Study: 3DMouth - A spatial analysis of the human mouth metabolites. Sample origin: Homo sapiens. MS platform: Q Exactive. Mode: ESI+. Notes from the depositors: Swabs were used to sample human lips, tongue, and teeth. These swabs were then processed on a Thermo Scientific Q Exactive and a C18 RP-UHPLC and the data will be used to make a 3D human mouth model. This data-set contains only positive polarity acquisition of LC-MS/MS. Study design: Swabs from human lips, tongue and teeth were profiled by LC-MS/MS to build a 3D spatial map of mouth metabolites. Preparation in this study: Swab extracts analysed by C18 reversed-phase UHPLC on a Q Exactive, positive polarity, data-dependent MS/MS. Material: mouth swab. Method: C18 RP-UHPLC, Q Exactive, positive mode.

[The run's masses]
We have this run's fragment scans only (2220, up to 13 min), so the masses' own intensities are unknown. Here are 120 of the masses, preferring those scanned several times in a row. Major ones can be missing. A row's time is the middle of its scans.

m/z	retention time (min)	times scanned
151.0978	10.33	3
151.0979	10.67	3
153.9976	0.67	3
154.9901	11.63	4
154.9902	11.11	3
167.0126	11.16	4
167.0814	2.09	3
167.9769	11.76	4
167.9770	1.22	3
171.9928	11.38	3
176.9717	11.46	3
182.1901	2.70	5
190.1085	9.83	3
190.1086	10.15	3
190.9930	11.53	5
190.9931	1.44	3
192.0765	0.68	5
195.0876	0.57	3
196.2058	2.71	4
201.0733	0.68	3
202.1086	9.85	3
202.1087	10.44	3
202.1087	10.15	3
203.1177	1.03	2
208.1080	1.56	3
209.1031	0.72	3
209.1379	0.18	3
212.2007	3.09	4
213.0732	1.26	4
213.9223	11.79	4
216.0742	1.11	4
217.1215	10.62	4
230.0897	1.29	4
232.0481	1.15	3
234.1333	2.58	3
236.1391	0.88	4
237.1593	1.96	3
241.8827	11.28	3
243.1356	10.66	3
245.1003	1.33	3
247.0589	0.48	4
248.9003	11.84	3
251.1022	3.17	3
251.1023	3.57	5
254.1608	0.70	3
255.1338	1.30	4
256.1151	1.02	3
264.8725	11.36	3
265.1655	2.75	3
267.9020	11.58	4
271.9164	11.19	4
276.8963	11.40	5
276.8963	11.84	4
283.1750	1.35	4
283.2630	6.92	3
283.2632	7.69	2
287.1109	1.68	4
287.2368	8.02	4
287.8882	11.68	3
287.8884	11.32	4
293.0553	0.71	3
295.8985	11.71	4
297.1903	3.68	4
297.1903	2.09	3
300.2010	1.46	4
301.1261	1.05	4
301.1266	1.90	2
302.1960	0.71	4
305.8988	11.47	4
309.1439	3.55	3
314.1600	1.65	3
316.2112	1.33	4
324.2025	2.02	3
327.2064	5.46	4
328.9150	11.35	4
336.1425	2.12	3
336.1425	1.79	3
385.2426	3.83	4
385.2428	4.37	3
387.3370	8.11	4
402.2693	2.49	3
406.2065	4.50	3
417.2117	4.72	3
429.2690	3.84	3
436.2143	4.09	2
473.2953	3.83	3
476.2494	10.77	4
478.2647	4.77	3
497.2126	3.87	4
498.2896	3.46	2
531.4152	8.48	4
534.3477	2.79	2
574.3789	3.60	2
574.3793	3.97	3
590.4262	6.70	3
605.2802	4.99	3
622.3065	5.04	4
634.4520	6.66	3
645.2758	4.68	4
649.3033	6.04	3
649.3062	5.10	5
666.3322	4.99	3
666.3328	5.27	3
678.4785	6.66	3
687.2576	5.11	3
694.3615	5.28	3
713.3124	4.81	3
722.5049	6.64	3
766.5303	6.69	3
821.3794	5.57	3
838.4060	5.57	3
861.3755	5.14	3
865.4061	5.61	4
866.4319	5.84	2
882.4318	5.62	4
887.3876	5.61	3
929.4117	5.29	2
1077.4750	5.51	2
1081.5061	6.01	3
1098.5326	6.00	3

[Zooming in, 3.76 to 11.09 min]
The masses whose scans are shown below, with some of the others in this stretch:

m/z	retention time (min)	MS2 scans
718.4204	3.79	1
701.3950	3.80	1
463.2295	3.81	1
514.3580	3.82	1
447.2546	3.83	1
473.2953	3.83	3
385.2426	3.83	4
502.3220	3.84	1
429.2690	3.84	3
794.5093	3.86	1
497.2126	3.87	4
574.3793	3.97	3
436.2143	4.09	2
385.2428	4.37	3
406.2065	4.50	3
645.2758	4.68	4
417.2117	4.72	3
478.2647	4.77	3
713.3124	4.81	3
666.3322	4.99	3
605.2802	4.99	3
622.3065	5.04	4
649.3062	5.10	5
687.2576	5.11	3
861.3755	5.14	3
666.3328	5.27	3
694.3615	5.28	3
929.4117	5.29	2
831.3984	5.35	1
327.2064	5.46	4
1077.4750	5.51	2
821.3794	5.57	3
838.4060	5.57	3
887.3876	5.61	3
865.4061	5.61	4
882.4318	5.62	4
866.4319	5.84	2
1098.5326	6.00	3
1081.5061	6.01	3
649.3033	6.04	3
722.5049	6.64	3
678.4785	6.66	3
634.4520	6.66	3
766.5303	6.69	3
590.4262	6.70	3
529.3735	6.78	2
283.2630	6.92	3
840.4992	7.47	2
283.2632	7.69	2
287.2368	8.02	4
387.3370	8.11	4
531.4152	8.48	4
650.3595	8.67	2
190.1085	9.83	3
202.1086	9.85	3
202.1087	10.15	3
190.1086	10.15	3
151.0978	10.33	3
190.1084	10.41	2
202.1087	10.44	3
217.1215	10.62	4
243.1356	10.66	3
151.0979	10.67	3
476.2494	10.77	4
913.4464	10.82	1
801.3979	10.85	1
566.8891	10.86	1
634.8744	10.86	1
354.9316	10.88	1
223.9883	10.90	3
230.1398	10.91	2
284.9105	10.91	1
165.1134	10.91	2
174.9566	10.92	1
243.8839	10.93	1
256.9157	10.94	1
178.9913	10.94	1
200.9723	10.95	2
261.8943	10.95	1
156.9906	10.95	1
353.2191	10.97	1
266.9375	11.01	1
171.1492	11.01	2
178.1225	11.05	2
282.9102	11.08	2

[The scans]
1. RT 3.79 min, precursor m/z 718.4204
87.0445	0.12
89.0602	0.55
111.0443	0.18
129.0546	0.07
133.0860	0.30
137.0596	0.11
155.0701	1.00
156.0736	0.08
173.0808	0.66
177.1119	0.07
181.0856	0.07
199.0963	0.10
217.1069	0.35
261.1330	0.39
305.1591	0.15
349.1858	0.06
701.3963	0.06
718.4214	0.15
Ion C32H64NO16+, likely [M+NH4]+ of C32H60O16; structure open.
Assigned peaks: 718.4214 precursor | 701.3963 C32H61O16+ loss of NH3 | 349.1858 C16H29O8+ | 305.1591 C14H25O7+ | 261.1330 C12H21O6+ | 217.1069 C10H17O5+ | 199.0963 C10H15O4+ | 181.0856 C10H13O3+ | 177.1119 C8H17O4+ | 173.0808 C8H13O4+ | 137.0596 C8H9O2+ | 129.0546 C6H9O3+ | 111.0443 C6H7O2+ | 89.0602 C4H9O2+ | 87.0445 C4H7O2+

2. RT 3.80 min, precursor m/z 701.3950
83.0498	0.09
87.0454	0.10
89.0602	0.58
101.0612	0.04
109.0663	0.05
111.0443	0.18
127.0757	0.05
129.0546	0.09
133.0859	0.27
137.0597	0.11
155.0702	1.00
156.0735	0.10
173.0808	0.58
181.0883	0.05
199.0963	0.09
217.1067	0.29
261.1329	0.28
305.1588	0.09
Elutes with scan 1, and together they fit one molecule, C32H60O16, as [M+NH4]+ there and [M+H]+ here. The ion is then C32H61O16+.
Chance of each structure for C32H60O16 [M+H]+: 7% CC(C)(C)OC(=O)COCCOCCOCCOCCOCCOCCOCCOCCOCCOCCOC(=O)CCCCC(=O)O | 4% C=COCCOCCOCCOCCOCCOCCOCCOCCOCCOCCOCCOCCOC(=O)CCCCC(=O)O | 89% something else
Assigned peaks: 305.1588 C14H25O7+ | 261.1329 C12H21O6+ | 217.1067 C10H17O5+ | 199.0963 C10H15O4+ | 173.0808 C8H13O4+ | 137.0597 C8H9O2+ | 129.0546 C6H9O3+ | 127.0757 C7H11O2+ | 111.0443 C6H7O2+ | 109.0663 C7H9O+ | 101.0612 C5H9O2+ | 89.0602 C4H9O2+ | 87.0454 C4H7O2+ | 83.0498 C5H7O+

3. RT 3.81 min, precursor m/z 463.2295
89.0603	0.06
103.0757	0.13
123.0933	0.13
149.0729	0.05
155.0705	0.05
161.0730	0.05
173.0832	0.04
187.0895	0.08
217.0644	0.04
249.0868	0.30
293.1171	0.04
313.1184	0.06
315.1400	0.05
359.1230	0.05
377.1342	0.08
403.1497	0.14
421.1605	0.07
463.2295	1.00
Best ion formula, uncertain: C20H40KO9+. This ion alone may not settle the call.

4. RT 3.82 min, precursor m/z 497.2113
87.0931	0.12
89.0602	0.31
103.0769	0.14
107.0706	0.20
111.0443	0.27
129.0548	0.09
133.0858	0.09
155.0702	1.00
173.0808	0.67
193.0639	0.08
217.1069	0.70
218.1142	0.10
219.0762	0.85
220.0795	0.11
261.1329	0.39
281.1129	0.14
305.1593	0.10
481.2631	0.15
Probably not a sample metabolite as such: magnesium adduct ion, MgC17H37N4O9S+.

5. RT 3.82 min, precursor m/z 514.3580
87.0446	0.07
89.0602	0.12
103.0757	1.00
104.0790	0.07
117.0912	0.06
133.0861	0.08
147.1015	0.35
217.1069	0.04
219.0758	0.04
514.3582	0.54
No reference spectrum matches. Tentative formulas, best first: C24H52NO10+ 0.37. By mass alone: 89.0602 C4H9O2+, 87.0446 C4H7O2+.

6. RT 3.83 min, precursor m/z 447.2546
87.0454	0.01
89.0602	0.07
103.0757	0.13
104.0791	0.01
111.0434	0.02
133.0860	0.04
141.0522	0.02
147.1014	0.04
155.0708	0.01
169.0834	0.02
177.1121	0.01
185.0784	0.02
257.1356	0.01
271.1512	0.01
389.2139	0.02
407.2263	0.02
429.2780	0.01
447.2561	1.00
Ion C20H40NaO9+, likely [M+Na]+ of C20H40O9; structure open.
Assigned peaks: 447.2561 precursor | 407.2263 C17H36NaO9+ loss of C3H4 | 389.2139 C17H34NaO8+ loss of C3H6O | 271.1512 C12H24NaO5+ | 257.1356 C11H22NaO5+ | 185.0784 C7H14NaO4+ | 177.1121 C8H17O4+ | 169.0834 C7H14NaO3+ | 147.1014 C7H15O3+ | 141.0522 C5H10NaO3+ | 103.0757 C5H11O2+ | 89.0602 C4H9O2+ | 87.0454 C4H7O2+

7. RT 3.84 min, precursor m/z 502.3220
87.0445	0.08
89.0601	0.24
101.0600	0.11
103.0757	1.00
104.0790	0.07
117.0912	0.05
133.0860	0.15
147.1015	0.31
Ion C22H48NO11+, likely [M+NH4]+ of C22H44O11; structure open.
Chance of each structure: 7% COCCOCCOCCOCCOCCOCCOCCOCCOCCOCC1CO1 as [M+NH4]+ | 7% COCCOCCOCCOCCOCCOCCOCCOCCOCCOCCOCN as [M+H]+ | 7% COCCOCCOCCOCCOCCOCCOCCOCCOCCOCCC=O as [M+NH4]+ | 4% COCCOCCOCCOCCOCCOCCOCCOCCOCCOCC(C)=O as [M+NH4]+ | 75% something else
Assigned peaks: 147.1015 C7H15O3+ | 117.0912 C6H13O2+ | 103.0757 C5H11O2+ | 101.0600 C5H9O2+ | 89.0601 C4H9O2+ | 87.0445 C4H7O2+

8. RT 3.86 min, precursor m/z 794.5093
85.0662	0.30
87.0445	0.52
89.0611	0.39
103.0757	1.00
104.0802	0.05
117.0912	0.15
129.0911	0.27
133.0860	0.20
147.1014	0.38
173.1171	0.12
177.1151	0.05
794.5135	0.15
Best ion formula, uncertain: C36H76NO17+.
Chance of each structure for C36H72O17 [M+NH4]+: 39% C=CCOCCOCCOCCOCCOCCOCCOCCOCCOCCOCCOCCOCCOCCOCCOCCOCCOC | 6% C=COCCCOCCOCCOCCOCCOCCOCCOCCOCCOCCOCCOCCOCCOCCOCCOCCOC | 55% something else
Assigned peaks: 794.5135 precursor | 173.1171 C9H17O3+ | 147.1014 C7H15O3+ | 129.0911 C7H13O2+ | 117.0912 C6H13O2+ | 103.0757 C5H11O2+ | 89.0611 C4H9O2+ | 87.0445 C4H7O2+ | 85.0662 C5H9O+

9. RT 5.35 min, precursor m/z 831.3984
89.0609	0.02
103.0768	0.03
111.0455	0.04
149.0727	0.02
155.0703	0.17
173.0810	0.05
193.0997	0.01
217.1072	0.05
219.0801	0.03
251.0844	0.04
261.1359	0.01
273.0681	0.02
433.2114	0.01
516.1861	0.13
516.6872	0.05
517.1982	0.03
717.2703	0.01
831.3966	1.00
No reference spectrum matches. No confident formula. By mass alone: 111.0455 C6H7O2+, 103.0768 C5H11O2+, 89.0609 C4H9O2+.

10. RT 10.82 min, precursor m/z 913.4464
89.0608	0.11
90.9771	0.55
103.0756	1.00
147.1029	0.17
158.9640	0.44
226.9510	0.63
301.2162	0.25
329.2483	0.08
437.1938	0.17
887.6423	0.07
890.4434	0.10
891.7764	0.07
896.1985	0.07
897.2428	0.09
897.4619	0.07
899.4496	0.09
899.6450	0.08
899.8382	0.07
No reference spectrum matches. No confident formula. By mass alone: 147.1029 C7H15O3+, 89.0608 C4H9O2+.

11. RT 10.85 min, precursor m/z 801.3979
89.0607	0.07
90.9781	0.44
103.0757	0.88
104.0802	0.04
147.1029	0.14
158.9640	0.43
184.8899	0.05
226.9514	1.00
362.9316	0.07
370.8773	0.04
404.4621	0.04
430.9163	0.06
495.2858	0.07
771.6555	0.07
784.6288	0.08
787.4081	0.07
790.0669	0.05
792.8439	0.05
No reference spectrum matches. No confident formula. By mass alone: 147.1029 C7H15O3+, 89.0607 C4H9O2+.

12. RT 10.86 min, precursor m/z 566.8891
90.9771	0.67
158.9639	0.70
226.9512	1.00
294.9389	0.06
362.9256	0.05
Likely salt cluster ion.

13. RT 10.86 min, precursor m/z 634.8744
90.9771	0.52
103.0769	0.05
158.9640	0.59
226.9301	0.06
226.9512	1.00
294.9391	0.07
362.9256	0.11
Likely salt cluster ion.

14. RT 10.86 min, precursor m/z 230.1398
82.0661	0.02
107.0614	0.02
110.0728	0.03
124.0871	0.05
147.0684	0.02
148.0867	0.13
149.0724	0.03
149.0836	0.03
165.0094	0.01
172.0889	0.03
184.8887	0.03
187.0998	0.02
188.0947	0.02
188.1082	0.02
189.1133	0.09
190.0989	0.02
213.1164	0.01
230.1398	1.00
Best ion formula, uncertain: C12H16N5+.
Assigned peaks: 230.1398 precursor | 189.1133 C10H13N4+ loss of C2H3N | 188.0947 C9H10N5+ loss of C3H6 | 187.0998 C10H11N4+ loss of C2H5N | 149.0836 C7H9N4+ loss of C5H7N | 148.0867 C8H10N3+ loss of C4H6N2 | 124.0871 C6H10N3+ | 110.0728 C5H8N3+ | 107.0614 C6H7N2+ | 82.0661 C5H8N+

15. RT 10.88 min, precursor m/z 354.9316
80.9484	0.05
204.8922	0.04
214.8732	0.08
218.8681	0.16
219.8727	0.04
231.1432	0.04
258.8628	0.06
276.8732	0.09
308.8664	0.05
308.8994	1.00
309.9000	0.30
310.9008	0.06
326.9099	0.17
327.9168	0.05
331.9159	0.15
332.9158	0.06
Likely inorganic or metal-containing ion.

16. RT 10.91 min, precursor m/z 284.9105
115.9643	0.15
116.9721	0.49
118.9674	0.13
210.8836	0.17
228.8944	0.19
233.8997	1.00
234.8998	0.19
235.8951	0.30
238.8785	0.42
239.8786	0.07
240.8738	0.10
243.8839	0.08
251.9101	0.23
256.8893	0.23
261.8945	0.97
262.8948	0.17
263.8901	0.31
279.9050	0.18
Likely inorganic or metal-containing ion.

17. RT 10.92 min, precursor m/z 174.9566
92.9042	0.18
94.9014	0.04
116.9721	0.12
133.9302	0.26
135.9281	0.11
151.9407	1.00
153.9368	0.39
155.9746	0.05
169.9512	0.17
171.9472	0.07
Likely inorganic or metal-containing ion.

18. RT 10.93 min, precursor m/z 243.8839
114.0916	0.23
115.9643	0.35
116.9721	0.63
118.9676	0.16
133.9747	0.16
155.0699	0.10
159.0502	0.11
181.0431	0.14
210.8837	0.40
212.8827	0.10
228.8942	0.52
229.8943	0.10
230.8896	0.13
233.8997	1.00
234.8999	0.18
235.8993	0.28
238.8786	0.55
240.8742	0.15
Likely inorganic or metal-containing ion.

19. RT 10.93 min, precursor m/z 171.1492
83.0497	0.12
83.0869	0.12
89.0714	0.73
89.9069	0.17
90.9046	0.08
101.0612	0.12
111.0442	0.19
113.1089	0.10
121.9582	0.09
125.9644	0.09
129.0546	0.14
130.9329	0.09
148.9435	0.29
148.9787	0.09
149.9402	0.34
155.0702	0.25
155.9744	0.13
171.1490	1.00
Ion C9H19N2O+, likely [M+H]+ of C9H18N2O; structure open.

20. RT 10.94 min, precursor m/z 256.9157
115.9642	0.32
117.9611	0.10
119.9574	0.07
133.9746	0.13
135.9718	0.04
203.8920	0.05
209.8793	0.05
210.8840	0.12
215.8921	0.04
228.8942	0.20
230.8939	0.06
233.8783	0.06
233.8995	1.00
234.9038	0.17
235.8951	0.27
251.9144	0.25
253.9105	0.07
Likely inorganic or metal-containing ion.

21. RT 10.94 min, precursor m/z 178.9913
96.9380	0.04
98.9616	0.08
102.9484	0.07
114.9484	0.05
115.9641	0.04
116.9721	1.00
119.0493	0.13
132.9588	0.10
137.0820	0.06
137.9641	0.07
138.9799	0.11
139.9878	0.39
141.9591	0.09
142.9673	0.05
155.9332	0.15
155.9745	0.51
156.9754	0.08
Likely inorganic or metal-containing ion.

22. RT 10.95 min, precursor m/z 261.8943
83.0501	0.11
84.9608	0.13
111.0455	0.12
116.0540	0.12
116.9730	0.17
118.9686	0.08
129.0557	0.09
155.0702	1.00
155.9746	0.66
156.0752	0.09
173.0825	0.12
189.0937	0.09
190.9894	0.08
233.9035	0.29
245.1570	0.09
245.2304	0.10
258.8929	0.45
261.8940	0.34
Likely inorganic or metal-containing ion. This scan alone may not settle the call.

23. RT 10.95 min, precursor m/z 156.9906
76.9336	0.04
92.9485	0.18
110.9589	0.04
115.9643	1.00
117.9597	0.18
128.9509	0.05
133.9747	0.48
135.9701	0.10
Likely inorganic or metal-containing ion.

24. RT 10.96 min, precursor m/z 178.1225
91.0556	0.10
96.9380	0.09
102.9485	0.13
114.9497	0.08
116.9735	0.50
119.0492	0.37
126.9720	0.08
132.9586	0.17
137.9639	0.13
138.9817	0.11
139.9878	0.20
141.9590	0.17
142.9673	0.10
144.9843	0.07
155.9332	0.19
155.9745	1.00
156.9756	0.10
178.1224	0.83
Likely inorganic or metal-containing ion.

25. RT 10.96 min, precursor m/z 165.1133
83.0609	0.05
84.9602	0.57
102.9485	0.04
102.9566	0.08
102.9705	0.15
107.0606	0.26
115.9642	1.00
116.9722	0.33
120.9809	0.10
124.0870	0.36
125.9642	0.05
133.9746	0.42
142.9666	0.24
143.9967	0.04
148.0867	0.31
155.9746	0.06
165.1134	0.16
Ion formula C8H13N4+; adduct and structure open. This scan alone may not settle the call. Some main peaks are unassigned, so the spectrum may be mixed.

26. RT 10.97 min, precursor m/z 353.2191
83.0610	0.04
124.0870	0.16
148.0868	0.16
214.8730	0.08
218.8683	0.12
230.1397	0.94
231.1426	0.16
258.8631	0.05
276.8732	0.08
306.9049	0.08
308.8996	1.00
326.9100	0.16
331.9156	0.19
Probably not a sample metabolite as such: magnesium adduct ion, MgC13H35N3O4S+.

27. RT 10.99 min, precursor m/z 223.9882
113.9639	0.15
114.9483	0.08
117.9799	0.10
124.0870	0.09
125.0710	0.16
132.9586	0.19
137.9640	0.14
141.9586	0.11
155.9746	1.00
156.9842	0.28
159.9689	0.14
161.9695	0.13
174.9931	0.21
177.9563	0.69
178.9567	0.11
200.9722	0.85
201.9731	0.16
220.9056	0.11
Likely inorganic or metal-containing ion.

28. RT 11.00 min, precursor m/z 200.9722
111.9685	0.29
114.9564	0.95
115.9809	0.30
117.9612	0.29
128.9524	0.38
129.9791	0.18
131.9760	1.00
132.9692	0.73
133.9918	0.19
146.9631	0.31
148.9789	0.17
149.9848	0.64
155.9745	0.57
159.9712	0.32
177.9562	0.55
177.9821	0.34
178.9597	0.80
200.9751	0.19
Likely inorganic or metal-containing ion.

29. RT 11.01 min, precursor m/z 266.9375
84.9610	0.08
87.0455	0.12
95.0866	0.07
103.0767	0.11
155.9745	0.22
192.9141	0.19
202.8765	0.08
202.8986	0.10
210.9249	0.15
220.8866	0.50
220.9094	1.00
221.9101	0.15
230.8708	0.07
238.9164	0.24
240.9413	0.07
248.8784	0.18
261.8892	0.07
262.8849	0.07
Likely inorganic or metal-containing ion. This scan alone may not settle the call.

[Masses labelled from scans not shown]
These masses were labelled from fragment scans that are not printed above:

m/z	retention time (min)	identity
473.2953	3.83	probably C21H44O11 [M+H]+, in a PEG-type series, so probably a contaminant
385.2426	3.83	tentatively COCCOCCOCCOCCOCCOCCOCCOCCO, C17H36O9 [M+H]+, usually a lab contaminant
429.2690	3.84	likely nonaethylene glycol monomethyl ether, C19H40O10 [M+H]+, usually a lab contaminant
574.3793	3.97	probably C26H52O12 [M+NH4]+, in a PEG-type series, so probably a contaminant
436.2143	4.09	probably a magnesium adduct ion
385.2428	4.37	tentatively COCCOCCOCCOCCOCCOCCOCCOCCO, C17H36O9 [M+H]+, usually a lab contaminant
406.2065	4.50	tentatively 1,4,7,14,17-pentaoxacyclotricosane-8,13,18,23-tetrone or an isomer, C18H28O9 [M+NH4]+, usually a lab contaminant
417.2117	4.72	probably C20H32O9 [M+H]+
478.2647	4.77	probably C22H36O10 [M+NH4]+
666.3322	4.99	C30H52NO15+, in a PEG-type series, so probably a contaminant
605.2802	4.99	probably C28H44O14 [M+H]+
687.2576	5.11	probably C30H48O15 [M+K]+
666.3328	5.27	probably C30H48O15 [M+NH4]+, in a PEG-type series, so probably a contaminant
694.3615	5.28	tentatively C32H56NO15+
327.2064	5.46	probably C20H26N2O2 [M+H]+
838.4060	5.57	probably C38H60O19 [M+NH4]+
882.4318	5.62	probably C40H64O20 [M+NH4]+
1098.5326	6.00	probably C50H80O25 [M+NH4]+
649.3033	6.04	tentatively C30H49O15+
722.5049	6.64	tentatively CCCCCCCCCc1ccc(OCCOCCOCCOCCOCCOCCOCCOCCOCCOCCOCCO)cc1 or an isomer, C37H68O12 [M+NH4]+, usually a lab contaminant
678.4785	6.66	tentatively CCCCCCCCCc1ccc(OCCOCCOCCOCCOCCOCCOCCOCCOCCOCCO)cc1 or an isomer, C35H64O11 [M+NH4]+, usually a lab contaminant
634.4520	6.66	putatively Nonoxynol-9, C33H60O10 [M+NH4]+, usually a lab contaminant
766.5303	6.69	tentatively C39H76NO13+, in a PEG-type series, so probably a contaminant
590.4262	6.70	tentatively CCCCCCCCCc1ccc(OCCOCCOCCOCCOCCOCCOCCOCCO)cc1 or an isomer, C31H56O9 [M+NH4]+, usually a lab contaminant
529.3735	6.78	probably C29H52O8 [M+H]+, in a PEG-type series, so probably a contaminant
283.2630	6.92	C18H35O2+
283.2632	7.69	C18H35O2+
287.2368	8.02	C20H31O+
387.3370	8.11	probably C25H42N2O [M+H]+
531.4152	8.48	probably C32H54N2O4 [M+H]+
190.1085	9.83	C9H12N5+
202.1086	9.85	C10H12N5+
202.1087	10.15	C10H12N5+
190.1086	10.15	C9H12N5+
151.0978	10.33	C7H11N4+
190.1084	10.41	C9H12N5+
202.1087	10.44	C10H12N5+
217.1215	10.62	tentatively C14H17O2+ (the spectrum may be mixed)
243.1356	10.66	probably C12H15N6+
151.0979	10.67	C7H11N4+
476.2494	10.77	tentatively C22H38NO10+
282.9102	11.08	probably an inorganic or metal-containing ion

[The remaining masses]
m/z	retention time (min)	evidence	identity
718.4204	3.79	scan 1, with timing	probably [M+NH4]+ of the molecule that gives 701.3950 (C32H60O16), in a PEG-type series, so probably a contaminant
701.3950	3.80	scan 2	probably C32H60O16 [M+H]+, in a PEG-type series, so probably a contaminant
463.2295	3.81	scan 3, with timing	probably [M+K]+ of the molecule that gives 447.2546 (C20H40O9)
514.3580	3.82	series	likely an ethoxylated polymer, one of a series 44.026 Da apart in neutral mass
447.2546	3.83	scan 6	probably C20H40O9 [M+Na]+
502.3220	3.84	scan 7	probably C22H44O11 [M+NH4]+
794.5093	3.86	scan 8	tentatively C36H76NO17+, in a PEG-type series, so probably a contaminant
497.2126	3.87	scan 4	probably a magnesium adduct ion
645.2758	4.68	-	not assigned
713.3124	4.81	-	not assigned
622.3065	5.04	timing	probably [M+NH4]+ of the molecule that gives 605.2802 (C28H44O14)
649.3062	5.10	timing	probably [M+H]+ of the molecule that gives 687.2576 (C30H48O15)
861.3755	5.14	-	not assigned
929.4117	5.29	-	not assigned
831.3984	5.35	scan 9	not assigned
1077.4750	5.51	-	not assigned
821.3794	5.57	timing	probably [M+H]+ of the molecule that gives 838.4060 (C38H60O19)
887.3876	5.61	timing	probably [M+Na]+ of the molecule that gives 882.4318 (C40H64O20)
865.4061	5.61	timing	probably [M+H]+ of the molecule that gives 882.4318 (C40H64O20)
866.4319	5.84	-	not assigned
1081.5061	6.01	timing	probably [M+H]+ of the molecule that gives 1098.5326 (C50H80O25)
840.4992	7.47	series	likely an ethoxylated polymer, one of a series 44.026 Da apart in neutral mass
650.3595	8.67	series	likely an ethoxylated polymer, one of a series 44.026 Da apart in neutral mass
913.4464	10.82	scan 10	not assigned
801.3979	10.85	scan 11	not assigned
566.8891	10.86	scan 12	probably a salt cluster ion
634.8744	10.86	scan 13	probably a salt cluster ion
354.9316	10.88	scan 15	probably an inorganic or metal-containing ion
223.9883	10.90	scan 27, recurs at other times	probably an inorganic or metal-containing ion (perhaps background, or a peak's tail)
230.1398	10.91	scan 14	tentatively C12H16N5+
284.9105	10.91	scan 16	probably an inorganic or metal-containing ion
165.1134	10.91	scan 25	probably C8H13N4+ (the spectrum may be mixed)
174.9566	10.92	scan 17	probably an inorganic or metal-containing ion
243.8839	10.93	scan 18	probably an inorganic or metal-containing ion
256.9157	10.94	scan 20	probably an inorganic or metal-containing ion
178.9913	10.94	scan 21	probably an inorganic or metal-containing ion
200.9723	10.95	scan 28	probably an inorganic or metal-containing ion
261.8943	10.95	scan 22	probably an inorganic or metal-containing ion
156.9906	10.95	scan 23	probably an inorganic or metal-containing ion
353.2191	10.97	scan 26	probably a magnesium adduct ion
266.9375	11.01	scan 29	probably an inorganic or metal-containing ion
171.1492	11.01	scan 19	probably C9H18N2O [M+H]+
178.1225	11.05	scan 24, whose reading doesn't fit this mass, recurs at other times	not assigned (perhaps background, or a peak's tail)

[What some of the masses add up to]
- At 3.80 min, 2 masses probably come from one molecule, C32H60O16, in a PEG-type series, so probably a contaminant: 701.3950 [M+H]+ and 718.4204 [M+NH4]+.
- At 3.83 min, 2 masses probably come from one molecule, C20H40O9: 447.2546 [M+Na]+ and 463.2295 [M+K]+.
- At 4.99 min, 2 masses probably come from one molecule, C28H44O14: 605.2802 [M+H]+ and 622.3065 [M+NH4]+.
- At 5.11 min, 2 masses probably come from one molecule, C30H48O15: 687.2576 [M+K]+ and 649.3062 [M+H]+.
- At 5.57 min, 2 masses probably come from one molecule, C38H60O19: 838.4060 [M+NH4]+ and 821.3794 [M+H]+.
- At 5.62 min, 3 masses probably come from one molecule, C40H64O20: 882.4318 [M+NH4]+, 865.4061 [M+H]+ and 887.3876 [M+Na]+.
- At 6.00 min, 2 masses probably come from one molecule, C50H80O25: 1098.5326 [M+NH4]+ and 1081.5061 [M+H]+.